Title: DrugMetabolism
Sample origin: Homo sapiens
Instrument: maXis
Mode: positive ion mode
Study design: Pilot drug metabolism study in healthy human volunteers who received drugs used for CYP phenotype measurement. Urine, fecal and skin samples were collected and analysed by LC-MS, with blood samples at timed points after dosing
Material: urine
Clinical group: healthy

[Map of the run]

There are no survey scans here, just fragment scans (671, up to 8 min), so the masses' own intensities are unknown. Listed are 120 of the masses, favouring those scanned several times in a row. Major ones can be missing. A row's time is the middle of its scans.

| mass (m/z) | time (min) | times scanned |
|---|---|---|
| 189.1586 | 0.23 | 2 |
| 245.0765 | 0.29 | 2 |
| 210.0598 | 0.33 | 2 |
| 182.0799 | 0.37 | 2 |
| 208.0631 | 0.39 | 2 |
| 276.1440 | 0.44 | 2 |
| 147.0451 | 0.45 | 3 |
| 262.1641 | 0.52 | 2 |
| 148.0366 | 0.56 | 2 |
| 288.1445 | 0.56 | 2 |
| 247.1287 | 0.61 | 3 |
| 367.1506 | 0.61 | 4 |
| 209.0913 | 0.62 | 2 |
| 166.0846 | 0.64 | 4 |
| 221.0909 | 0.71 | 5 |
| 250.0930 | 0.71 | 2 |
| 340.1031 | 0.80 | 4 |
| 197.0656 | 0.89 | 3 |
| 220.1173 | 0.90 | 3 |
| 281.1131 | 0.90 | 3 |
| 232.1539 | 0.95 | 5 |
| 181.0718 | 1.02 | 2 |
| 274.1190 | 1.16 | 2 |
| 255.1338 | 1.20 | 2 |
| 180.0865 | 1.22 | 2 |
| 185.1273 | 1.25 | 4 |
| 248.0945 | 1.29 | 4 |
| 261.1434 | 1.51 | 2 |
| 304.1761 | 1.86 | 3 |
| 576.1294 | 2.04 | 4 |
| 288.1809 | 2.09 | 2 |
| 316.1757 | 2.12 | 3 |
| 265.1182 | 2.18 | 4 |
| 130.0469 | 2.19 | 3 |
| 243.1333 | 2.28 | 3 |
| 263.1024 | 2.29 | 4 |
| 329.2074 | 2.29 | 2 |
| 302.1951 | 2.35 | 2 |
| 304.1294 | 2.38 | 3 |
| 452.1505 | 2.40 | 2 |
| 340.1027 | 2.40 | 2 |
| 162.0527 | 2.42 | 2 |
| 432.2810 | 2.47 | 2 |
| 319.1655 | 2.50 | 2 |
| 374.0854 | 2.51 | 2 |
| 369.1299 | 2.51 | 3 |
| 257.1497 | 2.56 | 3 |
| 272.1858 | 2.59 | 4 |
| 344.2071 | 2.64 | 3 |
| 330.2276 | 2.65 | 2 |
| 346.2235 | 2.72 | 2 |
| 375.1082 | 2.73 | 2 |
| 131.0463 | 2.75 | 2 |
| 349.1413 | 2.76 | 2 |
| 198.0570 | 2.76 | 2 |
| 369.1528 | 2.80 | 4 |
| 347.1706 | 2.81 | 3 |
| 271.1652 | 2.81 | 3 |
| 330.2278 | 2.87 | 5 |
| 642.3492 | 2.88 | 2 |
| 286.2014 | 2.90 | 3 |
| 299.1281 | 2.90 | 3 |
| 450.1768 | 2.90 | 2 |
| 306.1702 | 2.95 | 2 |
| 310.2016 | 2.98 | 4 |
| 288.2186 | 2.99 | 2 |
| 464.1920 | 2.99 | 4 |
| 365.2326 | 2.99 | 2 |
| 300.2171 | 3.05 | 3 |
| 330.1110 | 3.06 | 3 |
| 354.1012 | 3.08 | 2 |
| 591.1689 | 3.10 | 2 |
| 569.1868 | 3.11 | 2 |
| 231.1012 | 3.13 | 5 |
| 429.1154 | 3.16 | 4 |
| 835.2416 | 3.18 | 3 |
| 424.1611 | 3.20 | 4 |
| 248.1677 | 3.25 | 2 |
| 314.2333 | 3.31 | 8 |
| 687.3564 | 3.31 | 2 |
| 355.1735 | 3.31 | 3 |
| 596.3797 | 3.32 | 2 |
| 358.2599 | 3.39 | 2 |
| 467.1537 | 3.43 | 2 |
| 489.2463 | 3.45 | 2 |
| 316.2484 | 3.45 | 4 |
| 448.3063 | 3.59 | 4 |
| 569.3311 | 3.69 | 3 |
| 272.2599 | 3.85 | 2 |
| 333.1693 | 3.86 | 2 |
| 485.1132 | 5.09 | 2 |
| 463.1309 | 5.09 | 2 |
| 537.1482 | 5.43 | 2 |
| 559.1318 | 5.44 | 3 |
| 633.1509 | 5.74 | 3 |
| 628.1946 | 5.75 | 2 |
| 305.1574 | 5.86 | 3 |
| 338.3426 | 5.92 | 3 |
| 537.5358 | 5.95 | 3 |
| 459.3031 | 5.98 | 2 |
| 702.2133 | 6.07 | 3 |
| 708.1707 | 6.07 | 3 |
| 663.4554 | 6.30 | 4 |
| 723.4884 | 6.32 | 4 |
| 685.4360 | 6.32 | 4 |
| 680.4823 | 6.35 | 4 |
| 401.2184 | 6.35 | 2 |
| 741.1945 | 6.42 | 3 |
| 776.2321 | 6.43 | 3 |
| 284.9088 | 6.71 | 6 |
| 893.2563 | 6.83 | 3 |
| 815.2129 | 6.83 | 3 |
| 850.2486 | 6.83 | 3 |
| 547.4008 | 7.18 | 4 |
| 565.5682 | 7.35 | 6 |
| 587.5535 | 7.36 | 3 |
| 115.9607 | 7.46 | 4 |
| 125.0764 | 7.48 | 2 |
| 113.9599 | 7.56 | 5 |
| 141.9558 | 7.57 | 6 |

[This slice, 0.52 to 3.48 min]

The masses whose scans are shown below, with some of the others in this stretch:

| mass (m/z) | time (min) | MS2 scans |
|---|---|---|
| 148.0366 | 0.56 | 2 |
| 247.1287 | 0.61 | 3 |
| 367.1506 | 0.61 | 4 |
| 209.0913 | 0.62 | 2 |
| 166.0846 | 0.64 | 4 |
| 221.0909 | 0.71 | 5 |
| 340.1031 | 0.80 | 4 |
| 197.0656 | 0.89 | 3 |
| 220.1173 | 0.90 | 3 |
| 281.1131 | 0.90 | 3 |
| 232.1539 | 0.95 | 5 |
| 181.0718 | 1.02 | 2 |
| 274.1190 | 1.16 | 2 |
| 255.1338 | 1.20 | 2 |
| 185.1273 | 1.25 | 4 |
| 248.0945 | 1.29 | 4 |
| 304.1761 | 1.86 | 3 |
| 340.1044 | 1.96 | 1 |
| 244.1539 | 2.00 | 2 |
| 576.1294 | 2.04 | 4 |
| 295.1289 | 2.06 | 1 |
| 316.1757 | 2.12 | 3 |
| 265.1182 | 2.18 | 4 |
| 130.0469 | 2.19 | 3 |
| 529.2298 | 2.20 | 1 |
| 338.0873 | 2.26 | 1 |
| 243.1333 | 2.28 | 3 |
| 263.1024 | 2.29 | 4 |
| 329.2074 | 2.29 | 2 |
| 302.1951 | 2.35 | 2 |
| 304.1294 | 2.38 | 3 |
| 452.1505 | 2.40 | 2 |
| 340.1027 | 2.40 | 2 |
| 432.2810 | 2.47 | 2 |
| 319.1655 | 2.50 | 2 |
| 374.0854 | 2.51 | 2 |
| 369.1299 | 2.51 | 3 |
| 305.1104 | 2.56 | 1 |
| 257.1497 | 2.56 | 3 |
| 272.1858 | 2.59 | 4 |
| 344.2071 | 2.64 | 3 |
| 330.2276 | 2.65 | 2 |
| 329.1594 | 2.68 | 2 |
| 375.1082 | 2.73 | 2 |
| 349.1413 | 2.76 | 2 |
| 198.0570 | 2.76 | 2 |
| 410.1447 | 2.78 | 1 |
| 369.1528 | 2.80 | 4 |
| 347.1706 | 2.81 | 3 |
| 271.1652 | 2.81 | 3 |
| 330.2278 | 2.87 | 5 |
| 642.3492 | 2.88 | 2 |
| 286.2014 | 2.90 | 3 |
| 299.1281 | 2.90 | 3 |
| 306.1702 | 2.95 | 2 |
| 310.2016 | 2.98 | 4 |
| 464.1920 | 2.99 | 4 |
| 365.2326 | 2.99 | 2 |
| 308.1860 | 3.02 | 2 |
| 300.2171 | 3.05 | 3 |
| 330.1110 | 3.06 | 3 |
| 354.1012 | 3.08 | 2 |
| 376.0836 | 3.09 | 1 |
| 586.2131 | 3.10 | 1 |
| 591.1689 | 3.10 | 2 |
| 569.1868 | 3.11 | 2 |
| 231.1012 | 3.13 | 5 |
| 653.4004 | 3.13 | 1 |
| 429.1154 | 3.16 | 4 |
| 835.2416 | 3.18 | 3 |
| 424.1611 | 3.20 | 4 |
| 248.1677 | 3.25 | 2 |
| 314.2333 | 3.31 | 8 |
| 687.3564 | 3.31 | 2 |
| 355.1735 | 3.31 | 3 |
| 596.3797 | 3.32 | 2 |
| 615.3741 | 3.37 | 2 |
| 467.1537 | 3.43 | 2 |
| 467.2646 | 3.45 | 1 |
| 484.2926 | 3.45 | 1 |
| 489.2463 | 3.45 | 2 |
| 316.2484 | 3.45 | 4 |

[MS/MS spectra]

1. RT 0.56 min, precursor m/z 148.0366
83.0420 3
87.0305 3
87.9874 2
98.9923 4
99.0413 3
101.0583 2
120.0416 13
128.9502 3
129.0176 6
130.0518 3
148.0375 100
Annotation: Tentative composition C6H7NNaO2+. (p = 0.62).
Possible structures for C6H7NO2 [M+Na]+ (probability):
  N-Ethylmaleimide, CCN1C(=O)C=CC1=O: 42%
  something else: 58%
Peak assignments:
  m/z 120.0416 C5H7NNaO+ (loss of CO)
  m/z 148.0375 C6H7NNaO2+ precursor

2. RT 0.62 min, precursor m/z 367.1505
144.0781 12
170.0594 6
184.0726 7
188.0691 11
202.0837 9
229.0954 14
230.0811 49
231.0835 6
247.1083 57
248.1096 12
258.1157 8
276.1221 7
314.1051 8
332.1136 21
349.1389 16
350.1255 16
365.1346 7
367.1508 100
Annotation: [M+H]+ of C17H22N2O7. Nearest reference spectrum Tryptophan 2-C-mannoside, NC(Cc1c(C2OC(CO)C(O)C(O)C2O)[nH]c2ccccc12)C(=O)O; the fit is partial, so an isomer is as likely. Compound class: Organoheterocyclic compounds > Indoles and derivatives.
Peak assignments:
  m/z 229.0954 C13H13N2O2+
  m/z 230.0811 C13H12NO3+
  m/z 247.1083 C13H15N2O3+
  m/z 332.1136 C17H18NO6+ (loss of H2O + NH3)
  m/z 349.1389 C17H21N2O6+ (loss of H2O)
  m/z 350.1255 C17H20NO7+ (loss of NH3)
  m/z 367.1508 C17H23N2O7+ precursor

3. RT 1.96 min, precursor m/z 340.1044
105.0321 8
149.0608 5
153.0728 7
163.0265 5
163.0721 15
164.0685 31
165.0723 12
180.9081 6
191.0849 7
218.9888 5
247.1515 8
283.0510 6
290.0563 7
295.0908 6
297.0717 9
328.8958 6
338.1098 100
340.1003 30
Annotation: Tentative composition C15H18NO8+. This scan alone may not settle the call. Much of the strong signal is not assigned to this ion.

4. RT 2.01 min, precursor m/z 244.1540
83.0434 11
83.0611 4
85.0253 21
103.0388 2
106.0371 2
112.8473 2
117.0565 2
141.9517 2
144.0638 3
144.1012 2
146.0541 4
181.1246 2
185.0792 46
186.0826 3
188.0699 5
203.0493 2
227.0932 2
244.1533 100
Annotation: The ion is C12H22NO4+. (p = 1.00). Class: Fatty Acyls.
Peak assignments:
  m/z 103.0388 C4H7O3+
  m/z 144.0638 C6H10NO3+
  m/z 144.1012 C7H14NO2+
  m/z 185.0792 C9H13O4+ (loss of C3H9N)
  m/z 244.1533 C12H22NO4+ precursor

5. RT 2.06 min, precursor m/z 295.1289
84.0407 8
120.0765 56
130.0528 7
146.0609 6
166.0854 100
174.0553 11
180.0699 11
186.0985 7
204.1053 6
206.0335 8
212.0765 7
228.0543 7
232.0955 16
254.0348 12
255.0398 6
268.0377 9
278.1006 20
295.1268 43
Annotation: Level 3: C14H18N2O5 | [M+H]+ | Glutamylphenylalanine or isomer | NC(CCC(=O)NC(Cc1ccccc1)C(=O)O)C(=O)O. Belongs to Organic acids and derivatives > Carboxylic acids and derivatives.
Peak assignments:
  m/z 166.0854 C9H12NO2+
  m/z 232.0955 C13H14NO3+ (loss of CH5NO2)
  m/z 278.1006 C14H16NO5+ (loss of NH3)
  m/z 295.1268 C14H19N2O5+ precursor

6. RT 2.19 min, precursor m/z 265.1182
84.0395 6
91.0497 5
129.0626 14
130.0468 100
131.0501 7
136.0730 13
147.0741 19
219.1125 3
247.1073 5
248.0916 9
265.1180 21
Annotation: Level 2: Phenylacetylglutamine | C13H16N2O4 | [M+H]+ | NC(=O)CCC(NC(=O)Cc1ccccc1)C(=O)O. (Organic acids and derivatives / Carboxylic acids and derivatives).
Peak assignments:
  m/z 91.0497 C2H7N2O2+
  m/z 147.0741 C5H11N2O3+ (*NC(CCC(N)=O)C(=O)O)
  m/z 247.1073 C13H15N2O3+ (loss of H2O)
  m/z 248.0916 C13H14NO4+ (loss of NH3)
  m/z 265.1180 C13H17N2O4+ precursor

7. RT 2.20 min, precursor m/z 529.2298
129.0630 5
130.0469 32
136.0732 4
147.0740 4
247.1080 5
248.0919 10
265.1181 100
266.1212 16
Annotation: Comes out with scan 6, and the two masses fit one molecule, C13H16N2O4, as [M+H]+ there and [2M+H]+ here. The ion is then C26H33N4O8+.
Peak assignments:
  m/z 247.1080 C13H15N2O3+
  m/z 248.0919 C13H14NO4+
  m/z 265.1181 C13H17N2O4+

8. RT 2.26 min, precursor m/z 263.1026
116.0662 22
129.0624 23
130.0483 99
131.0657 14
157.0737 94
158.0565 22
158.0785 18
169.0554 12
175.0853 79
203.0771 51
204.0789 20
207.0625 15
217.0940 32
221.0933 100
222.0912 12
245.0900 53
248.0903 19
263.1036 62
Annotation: Tentative composition C13H15N2O4+. (p = 0.70).
Peak assignments:
  m/z 130.0483 C5H8NO3+
  m/z 157.0737 C10H9N2+
  m/z 175.0853 C10H11N2O+ (loss of C3H4O3)
  m/z 207.0625 C11H11O4+ (loss of C2H4N2)
  m/z 217.0940 C12H13N2O2+ (loss of CH2O2)
  m/z 221.0933 C11H13N2O3+ (loss of C2H2O)
  m/z 245.0900 C13H13N2O3+ (loss of H2O)
  m/z 263.1036 C13H15N2O4+ precursor

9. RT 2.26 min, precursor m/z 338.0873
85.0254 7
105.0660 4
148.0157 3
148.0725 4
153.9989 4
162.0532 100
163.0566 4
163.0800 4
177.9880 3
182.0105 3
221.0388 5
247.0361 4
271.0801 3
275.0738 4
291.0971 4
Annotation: Likely formula C15H15NO8 ([M+H]+, ion C15H16NO8+). (p = 0.94). Class: Organooxygen compounds.
Possible structures for C15H15NO8 [M+H]+ (probability):
  O=C(O)C1OC(Oc2cnc3c(O)cccc3c2)C(O)C(O)C1O: 10%
  something else: 90%
Peak assignments:
  m/z 153.9989 C2H4NO7+
  m/z 162.0532 C9H8NO2+

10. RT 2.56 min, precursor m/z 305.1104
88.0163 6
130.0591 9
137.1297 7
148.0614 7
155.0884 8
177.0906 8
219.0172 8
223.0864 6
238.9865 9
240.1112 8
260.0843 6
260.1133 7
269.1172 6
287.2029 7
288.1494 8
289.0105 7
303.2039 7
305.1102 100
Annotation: The ion is C13H18N2NaO5+. This ion alone may not settle the call.

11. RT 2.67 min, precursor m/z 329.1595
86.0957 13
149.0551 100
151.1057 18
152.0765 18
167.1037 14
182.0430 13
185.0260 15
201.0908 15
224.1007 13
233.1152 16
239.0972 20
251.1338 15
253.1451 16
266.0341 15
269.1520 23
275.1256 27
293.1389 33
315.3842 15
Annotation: Losses from the precursor: 2 H2O to 293.1389, 3 H2O to 275.1256. By mass alone: 151.1057 C5H15N2O3+, 86.0957 C5H12N+.

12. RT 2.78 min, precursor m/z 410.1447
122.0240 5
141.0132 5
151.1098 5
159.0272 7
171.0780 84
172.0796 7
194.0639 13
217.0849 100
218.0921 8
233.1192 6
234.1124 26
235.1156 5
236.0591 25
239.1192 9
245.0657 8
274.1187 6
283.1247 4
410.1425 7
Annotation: The ion is C19H24NO9+. (p = 0.99).
Peak assignments:
  m/z 151.1098 C10H15O+
  m/z 159.0272 C6H7O5+
  m/z 171.0780 C12H11O+
  m/z 194.0639 C6H12NO6+
  m/z 217.0849 C13H13O3+
  m/z 234.1124 C13H16NO3+
  m/z 245.0657 C10H13O7+
  m/z 410.1425 C19H24NO9+ precursor

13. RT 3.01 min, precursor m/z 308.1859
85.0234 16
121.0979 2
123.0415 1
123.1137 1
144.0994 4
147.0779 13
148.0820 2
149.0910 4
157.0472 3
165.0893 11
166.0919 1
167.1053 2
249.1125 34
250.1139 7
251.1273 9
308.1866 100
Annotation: The ion is C17H26NO4+. (p = 0.92).
Peak assignments:
  m/z 157.0472 C7H9O4+
  m/z 165.0893 C10H13O2+
  m/z 167.1053 C10H15O2+
  m/z 249.1125 C14H17O4+ (loss of C3H9N)
  m/z 251.1273 C14H19O4+ (loss of C3H7N)
  m/z 308.1866 C17H26NO4+ precursor

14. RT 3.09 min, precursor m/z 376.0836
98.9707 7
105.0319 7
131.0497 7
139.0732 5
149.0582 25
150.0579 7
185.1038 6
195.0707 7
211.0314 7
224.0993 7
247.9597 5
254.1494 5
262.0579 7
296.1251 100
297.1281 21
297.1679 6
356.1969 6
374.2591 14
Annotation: Likely formula C16H19NO6S ([M+Na]+, ion C16H19NNaO6S+). This ion alone may not settle the call. (p = 0.91).
Peak assignments:
  m/z 131.0497 C9H7O+
  m/z 150.0579 C5H12NO2S+
  m/z 296.1251 C16H19NNaO3+ (loss of SO3)

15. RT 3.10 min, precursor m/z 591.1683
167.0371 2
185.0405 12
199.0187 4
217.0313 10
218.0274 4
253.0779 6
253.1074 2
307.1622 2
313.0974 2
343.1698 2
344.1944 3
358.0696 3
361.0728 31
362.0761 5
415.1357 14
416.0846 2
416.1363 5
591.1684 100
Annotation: Tentative composition C26H32NaO14+. (p = 0.80).
Peak assignments:
  m/z 185.0405 C6H10NaO5+
  m/z 253.1074 C13H17O5+
  m/z 307.1622 C19H24NaO2+
  m/z 415.1357 C20H24NaO8+
  m/z 591.1684 C26H32NaO14+ precursor

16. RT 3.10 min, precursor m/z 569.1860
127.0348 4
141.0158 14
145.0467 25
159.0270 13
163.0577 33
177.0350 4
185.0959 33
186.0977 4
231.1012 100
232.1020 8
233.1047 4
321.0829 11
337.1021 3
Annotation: Likely formula C26H32O14 ([M+H]+, ion C26H33O14+). (p = 0.98). Class: Organooxygen compounds.
Peak assignments:
  m/z 159.0270 C6H7O5+
  m/z 163.0577 C6H11O5+
  m/z 185.0959 C13H13O+
  m/z 231.1012 C14H15O3+
  m/z 321.0829 C12H17O10+

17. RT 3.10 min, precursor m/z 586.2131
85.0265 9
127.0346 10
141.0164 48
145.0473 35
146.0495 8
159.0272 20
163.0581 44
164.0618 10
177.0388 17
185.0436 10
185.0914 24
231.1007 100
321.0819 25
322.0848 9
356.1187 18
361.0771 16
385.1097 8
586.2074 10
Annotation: Appears at about the same time as scan 16, and the two masses fit one molecule, C26H32O14, as [M+H]+ there and [M+NH4]+ here. That would make the ion C26H36NO14+.
Peak assignments:
  m/z 85.0265 C4H5O2+
  m/z 141.0164 C6H5O4+
  m/z 145.0473 C6H9O4+
  m/z 159.0272 C6H7O5+
  m/z 163.0581 C6H11O5+
  m/z 177.0388 C6H9O6+
  m/z 185.0436 C8H9O5+
  m/z 231.1007 C14H15O3+
  m/z 321.0819 C12H17O10+
  m/z 356.1187 C12H22NO11+
  m/z 361.0771 C14H17O11+
  m/z 385.1097 C17H21O10+
  m/z 586.2074 C26H36NO14+ precursor

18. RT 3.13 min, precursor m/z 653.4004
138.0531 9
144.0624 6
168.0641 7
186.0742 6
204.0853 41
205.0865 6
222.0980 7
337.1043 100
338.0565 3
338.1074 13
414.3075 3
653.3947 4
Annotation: Likely formula C34H56N2O10 ([M+H]+, ion C34H57N2O10+). (p = 0.88). Class: Steroids and steroid derivatives.
Peak assignments:
  m/z 138.0531 C7H8NO2+
  m/z 168.0641 C8H10NO3+
  m/z 186.0742 C8H12NO4+
  m/z 204.0853 C8H14NO5+
  m/z 222.0980 C8H16NO6+
  m/z 653.3947 C34H57N2O10+ precursor

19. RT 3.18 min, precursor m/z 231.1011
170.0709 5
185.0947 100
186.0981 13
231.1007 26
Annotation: Likely formula C14H14O3 ([M+H]+, ion C14H15O3+). (p = 1.00). Class: Naphthalenes.
Peak assignments:
  m/z 185.0947 C13H13O+ (loss of CH2O2)
  m/z 231.1007 C14H15O3+ precursor

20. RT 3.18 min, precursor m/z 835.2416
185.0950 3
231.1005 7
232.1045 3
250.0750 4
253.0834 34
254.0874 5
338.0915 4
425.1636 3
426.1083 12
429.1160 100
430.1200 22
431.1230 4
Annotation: Tentative composition C40H44NaO18+. (p = 0.83) Class: Organooxygen compounds.

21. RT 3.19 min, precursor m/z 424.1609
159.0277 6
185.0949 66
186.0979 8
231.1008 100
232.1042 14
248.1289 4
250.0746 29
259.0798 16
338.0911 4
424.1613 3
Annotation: Tentatively Naproxen Glucuronide, COc1ccc2cc(C(C)C(=O)OC3OC(C(=O)O)C(O)C(O)C3O)ccc2c1 or a related isomer (C20H22O9, [M+NH4]+). (p = 0.70). Class: Organooxygen compounds.
Peak assignments:
  m/z 159.0277 C6H7O5+
  m/z 185.0949 C13H13O+
  m/z 231.1008 C14H15O3+
  m/z 259.0798 C11H15O7+
  m/z 424.1613 C20H26NO9+ precursor

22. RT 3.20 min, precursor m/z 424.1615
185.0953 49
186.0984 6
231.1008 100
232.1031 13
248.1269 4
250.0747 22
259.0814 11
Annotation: Tentatively Naproxen Glucuronide, COc1ccc2cc(C(C)C(=O)OC3OC(C(=O)O)C(O)C(O)C3O)ccc2c1 or a related isomer (C20H22O9, [M+NH4]+). (p = 0.64).
Peak assignments:
  m/z 185.0953 C13H13O+
  m/z 231.1008 C14H15O3+
  m/z 248.1269 C14H18NO3+
  m/z 259.0814 C11H15O7+

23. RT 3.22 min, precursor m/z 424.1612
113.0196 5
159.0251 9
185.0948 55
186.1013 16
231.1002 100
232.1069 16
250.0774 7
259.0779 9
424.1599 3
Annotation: Tentatively Naproxen Glucuronide, COc1ccc2cc(C(C)C(=O)OC3OC(C(=O)O)C(O)C(O)C3O)ccc2c1 or a related isomer (C20H22O9, [M+NH4]+). (p = 0.64).
Peak assignments:
  m/z 185.0948 C13H13O+
  m/z 231.1002 C14H15O3+
  m/z 259.0779 C11H15O7+
  m/z 424.1599 C20H26NO9+ precursor

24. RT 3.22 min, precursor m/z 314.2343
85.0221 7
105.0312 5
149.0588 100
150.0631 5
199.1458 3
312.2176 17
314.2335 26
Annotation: The ion is C17H32NO4+. (p = 0.94). Class: Fatty Acyls. This scan alone may not settle the call.
Peak assignments:
  m/z 149.0588 C9H9O2+
  m/z 314.2335 C17H32NO4+ precursor

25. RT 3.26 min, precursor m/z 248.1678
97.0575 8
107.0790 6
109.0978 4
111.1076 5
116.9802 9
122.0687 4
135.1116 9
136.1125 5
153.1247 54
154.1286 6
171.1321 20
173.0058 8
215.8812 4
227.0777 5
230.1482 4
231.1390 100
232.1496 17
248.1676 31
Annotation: Tentative composition C12H26NO2S+. This ion alone may not settle the call. (p = 0.80).
Peak assignments:
  m/z 231.1390 C12H23O2S+ (loss of NH3)
  m/z 248.1676 C12H26NO2S+ precursor

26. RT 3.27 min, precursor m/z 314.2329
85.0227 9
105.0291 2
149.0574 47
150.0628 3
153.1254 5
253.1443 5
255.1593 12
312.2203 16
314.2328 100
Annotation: The ion is C17H32NO4+. (p = 0.96). Class: Fatty Acyls.
Peak assignments:
  m/z 149.0574 C9H9O2+
  m/z 153.1254 C10H17O+
  m/z 255.1593 C14H23O4+ (loss of C3H9N)
  m/z 314.2328 C17H32NO4+ precursor

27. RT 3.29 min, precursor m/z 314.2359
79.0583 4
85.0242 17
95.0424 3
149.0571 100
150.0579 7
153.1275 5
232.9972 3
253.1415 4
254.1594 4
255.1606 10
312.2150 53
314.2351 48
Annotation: The ion is C17H32NO4+. This scan alone may not settle the call. Much of the strong signal is not assigned to this ion.

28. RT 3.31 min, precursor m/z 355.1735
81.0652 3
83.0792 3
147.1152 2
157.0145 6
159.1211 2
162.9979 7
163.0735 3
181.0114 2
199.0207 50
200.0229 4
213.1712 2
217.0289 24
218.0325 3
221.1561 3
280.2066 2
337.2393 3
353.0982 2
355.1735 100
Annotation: Tentative composition C16H28NaO7+. (p = 0.70).
Possible structures for C16H28O7 [M+Na]+ (probability):
  CC1CCC(C(C)C)C(OC2OC(C(=O)O)C(O)C(O)C2O)C1: 22%
  something else: 78%
Peak assignments:
  m/z 199.0207 C6H8NaO6+
  m/z 217.0289 C6H10NaO7+
  m/z 355.1735 C16H28NaO7+ precursor

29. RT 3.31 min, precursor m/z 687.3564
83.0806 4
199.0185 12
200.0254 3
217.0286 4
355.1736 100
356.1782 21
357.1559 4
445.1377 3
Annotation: Tentative composition C32H56NaO14+. (p = 0.86) Class: Organooxygen compounds.

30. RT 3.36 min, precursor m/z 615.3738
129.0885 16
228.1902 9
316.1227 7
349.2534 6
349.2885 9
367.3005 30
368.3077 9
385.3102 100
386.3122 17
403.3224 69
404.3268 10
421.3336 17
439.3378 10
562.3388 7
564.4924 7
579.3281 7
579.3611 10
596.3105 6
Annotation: Likely formula C32H54O11 ([M+H]+, ion C32H55O11+). (p = 0.92). Class: Steroids and steroid derivatives.
Peak assignments:
  m/z 349.2534 C18H37O6+
  m/z 385.3102 C26H41O2+
  m/z 403.3224 C26H43O3+
  m/z 421.3336 C26H45O4+
  m/z 439.3378 C26H47O5+

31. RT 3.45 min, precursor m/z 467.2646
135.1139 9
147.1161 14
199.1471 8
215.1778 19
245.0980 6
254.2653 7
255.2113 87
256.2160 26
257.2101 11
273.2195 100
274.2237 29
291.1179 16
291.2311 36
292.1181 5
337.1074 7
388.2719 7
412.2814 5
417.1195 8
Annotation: Likely Androsterone glucuronide, CC12CCC3C(CCC4CC(OC5OC(C(=O)O)C(O)C(O)C5O)CCC43C)C1CCC2=O or a close isomer (C25H38O8, [M+H]+). (p = 0.73). Class: Steroids and steroid derivatives.
Peak assignments:
  m/z 147.1161 C11H15+
  m/z 199.1471 C15H19+
  m/z 215.1778 C16H23+
  m/z 255.2113 C19H27+
  m/z 257.2101 C15H29O3+
  m/z 273.2195 C19H29O+
  m/z 291.2311 C19H31O2+

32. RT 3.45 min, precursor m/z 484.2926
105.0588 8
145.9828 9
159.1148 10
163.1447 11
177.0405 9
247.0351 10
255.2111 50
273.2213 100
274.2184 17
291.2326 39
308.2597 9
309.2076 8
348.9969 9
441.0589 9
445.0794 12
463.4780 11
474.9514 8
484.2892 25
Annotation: Appears at about the same time as scan 31, and together they fit one molecule, C25H38O8, as [M+H]+ there and [M+NH4]+ here. The ion is then C25H42NO8+.
Possible structures for C25H38O8 [M+NH4]+ (probability):
  Androsterone glucuronide, CC12CCC3C(CCC4CC(OC5OC(C(=O)O)C(O)C(O)C5O)CCC43C)C1CCC2=O: 12%
  CC12CCC3C(CCC4CC(OC(=O)C5OC(O)C(O)C(O)C5O)CCC43C)C1CCC2=O: 5%
  something else: 83%
Peak assignments:
  m/z 159.1148 C12H15+
  m/z 255.2111 C19H27+
  m/z 273.2213 C19H29O+
  m/z 291.2326 C19H31O2+
  m/z 308.2597 C19H34NO2+
  m/z 309.2076 C18H29O4+
  m/z 484.2892 C25H42NO8+ precursor

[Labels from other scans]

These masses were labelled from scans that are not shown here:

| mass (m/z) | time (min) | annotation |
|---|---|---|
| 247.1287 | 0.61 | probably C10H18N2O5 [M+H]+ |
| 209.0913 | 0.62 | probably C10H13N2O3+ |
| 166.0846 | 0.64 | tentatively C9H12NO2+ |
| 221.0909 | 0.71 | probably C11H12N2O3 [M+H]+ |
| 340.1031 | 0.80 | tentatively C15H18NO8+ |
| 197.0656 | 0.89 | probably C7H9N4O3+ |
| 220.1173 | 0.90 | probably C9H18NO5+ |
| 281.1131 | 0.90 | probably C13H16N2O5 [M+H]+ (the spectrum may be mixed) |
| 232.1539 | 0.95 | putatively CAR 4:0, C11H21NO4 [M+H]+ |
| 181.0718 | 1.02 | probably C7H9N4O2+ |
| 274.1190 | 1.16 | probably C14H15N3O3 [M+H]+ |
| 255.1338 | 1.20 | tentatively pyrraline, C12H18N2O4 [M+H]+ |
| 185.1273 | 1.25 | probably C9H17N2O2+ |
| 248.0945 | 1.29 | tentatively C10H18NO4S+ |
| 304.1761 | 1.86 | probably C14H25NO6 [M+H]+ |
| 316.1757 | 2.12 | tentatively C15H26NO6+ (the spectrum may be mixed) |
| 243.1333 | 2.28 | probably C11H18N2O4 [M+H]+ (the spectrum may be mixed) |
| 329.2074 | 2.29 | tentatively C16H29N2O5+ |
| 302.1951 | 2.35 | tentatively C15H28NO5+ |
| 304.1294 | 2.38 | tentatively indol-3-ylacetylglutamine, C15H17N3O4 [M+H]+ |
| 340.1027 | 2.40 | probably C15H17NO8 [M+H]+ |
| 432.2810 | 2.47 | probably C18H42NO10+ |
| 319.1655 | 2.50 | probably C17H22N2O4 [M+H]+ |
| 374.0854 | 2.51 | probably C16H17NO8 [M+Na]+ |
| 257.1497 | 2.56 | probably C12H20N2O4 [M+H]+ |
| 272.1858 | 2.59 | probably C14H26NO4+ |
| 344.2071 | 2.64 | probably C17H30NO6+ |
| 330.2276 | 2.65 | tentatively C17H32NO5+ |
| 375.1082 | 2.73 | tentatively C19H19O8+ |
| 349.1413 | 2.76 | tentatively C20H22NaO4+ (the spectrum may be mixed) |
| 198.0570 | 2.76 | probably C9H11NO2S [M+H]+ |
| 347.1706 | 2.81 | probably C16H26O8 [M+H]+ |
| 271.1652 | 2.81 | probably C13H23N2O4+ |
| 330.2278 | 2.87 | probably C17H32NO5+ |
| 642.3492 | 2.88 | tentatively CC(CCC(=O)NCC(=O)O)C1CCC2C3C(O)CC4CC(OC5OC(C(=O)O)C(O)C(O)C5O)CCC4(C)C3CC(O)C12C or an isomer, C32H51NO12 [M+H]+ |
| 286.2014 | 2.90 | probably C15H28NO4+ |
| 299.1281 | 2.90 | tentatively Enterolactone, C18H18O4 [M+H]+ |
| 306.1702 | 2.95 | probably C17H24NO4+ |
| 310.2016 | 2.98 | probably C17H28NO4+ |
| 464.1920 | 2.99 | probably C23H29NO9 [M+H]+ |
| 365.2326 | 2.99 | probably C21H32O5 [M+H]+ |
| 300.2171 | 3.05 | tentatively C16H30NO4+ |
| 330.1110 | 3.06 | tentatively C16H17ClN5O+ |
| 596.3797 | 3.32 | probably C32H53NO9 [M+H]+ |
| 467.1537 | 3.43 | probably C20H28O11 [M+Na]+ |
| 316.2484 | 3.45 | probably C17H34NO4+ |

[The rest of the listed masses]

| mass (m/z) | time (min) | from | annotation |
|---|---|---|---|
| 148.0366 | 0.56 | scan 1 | tentatively C6H7NNaO2+ |
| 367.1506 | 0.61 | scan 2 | tentatively Tryptophan 2-C-mannoside or an isomer, C17H22N2O7 [M+H]+ |
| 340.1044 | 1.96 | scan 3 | tentatively C15H18NO8+ (the spectrum may be mixed) |
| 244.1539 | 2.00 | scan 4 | C12H22NO4+ |
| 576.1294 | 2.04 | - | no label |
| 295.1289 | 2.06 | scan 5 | tentatively Glutamylphenylalanine or an isomer, C14H18N2O5 [M+H]+ |
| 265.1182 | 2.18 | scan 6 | putatively Phenylacetylglutamine, C13H16N2O4 [M+H]+ |
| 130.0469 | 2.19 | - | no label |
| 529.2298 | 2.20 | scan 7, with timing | probably [2M+H]+ of the molecule that gives 265.1182 (putatively Phenylacetylglutamine) |
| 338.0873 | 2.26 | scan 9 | probably C15H15NO8 [M+H]+ |
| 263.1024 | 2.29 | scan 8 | tentatively C13H15N2O4+ |
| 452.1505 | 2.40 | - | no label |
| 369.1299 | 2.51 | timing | probably [M+NH4]+ of the molecule that gives 374.0854 (C16H17NO8) |
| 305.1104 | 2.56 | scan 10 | probably C13H18N2NaO5+ |
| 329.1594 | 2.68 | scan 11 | no label |
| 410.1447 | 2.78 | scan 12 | C19H24NO9+ |
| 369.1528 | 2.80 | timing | probably [M+Na]+ of the molecule that gives 347.1706 (C16H26O8) |
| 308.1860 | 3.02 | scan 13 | C17H26NO4+ |
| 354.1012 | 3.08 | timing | probably [M+H]+ of the molecule that gives 376.0836 (C16H19NO6S) |
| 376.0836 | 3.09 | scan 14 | probably C16H19NO6S [M+Na]+ |
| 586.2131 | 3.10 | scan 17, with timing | probably [M+NH4]+ of the molecule that gives 569.1868 (C26H32O14) |
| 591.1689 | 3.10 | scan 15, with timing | probably [M+Na]+ of the molecule that gives 569.1868 (C26H32O14) |
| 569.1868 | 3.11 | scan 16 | probably C26H32O14 [M+H]+ |
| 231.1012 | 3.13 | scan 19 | probably C14H14O3 [M+H]+ |
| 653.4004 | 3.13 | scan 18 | probably C34H56N2O10 [M+H]+ |
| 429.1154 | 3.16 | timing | probably [M+Na]+ of the molecule that gives 424.1611 (tentatively Naproxen Glucuronide or an isomer) |
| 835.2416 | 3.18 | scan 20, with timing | probably [2M+Na]+ of the molecule that gives 424.1611 (tentatively Naproxen Glucuronide or an isomer) |
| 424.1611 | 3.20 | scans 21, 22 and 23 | tentatively Naproxen Glucuronide or an isomer, C20H22O9 [M+NH4]+ |
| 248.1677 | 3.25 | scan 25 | tentatively C12H26NO2S+ |
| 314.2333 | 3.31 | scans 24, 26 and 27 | probably C17H32NO4+ |
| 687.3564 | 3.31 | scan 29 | tentatively C32H56NaO14+ |
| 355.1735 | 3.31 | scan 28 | tentatively C16H28NaO7+ |
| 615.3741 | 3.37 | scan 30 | probably C32H54O11 [M+H]+ |
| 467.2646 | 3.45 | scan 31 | likely Androsterone glucuronide or an isomer, C25H38O8 [M+H]+ |
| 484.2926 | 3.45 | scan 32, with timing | probably [M+NH4]+ of the molecule that gives 467.2646 (likely Androsterone glucuronide or an isomer) |
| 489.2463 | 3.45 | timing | probably [M+Na]+ of the molecule that gives 467.2646 (likely Androsterone glucuronide or an isomer) |

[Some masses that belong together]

- At 2.18 min, 2 masses probably come from one molecule, putatively Phenylacetylglutamine (C13H16N2O4): 265.1182 [M+H]+ and 529.2298 [2M+H]+.
- At 2.51 min, 2 masses probably come from one molecule, C16H17NO8: 374.0854 [M+Na]+ and 369.1299 [M+NH4]+.
- At 2.81 min, 2 masses probably come from one molecule, C16H26O8: 347.1706 [M+H]+ and 369.1528 [M+Na]+.
- At 3.09 min, 2 masses probably come from one molecule, C16H19NO6S: 376.0836 [M+Na]+ and 354.1012 [M+H]+.
- At 3.11 min, 3 masses probably come from one molecule, C26H32O14: 569.1868 [M+H]+, 591.1689 [M+Na]+ and 586.2131 [M+NH4]+.
- At 3.20 min, 3 masses probably come from one molecule, tentatively Naproxen Glucuronide or an isomer (C20H22O9): 424.1611 [M+NH4]+, 429.1154 [M+Na]+ and 835.2416 [2M+Na]+.
- At 3.45 min, 3 masses probably come from one molecule, likely Androsterone glucuronide or an isomer (C25H38O8): 467.2646 [M+H]+, 489.2463 [M+Na]+ and 484.2926 [M+NH4]+.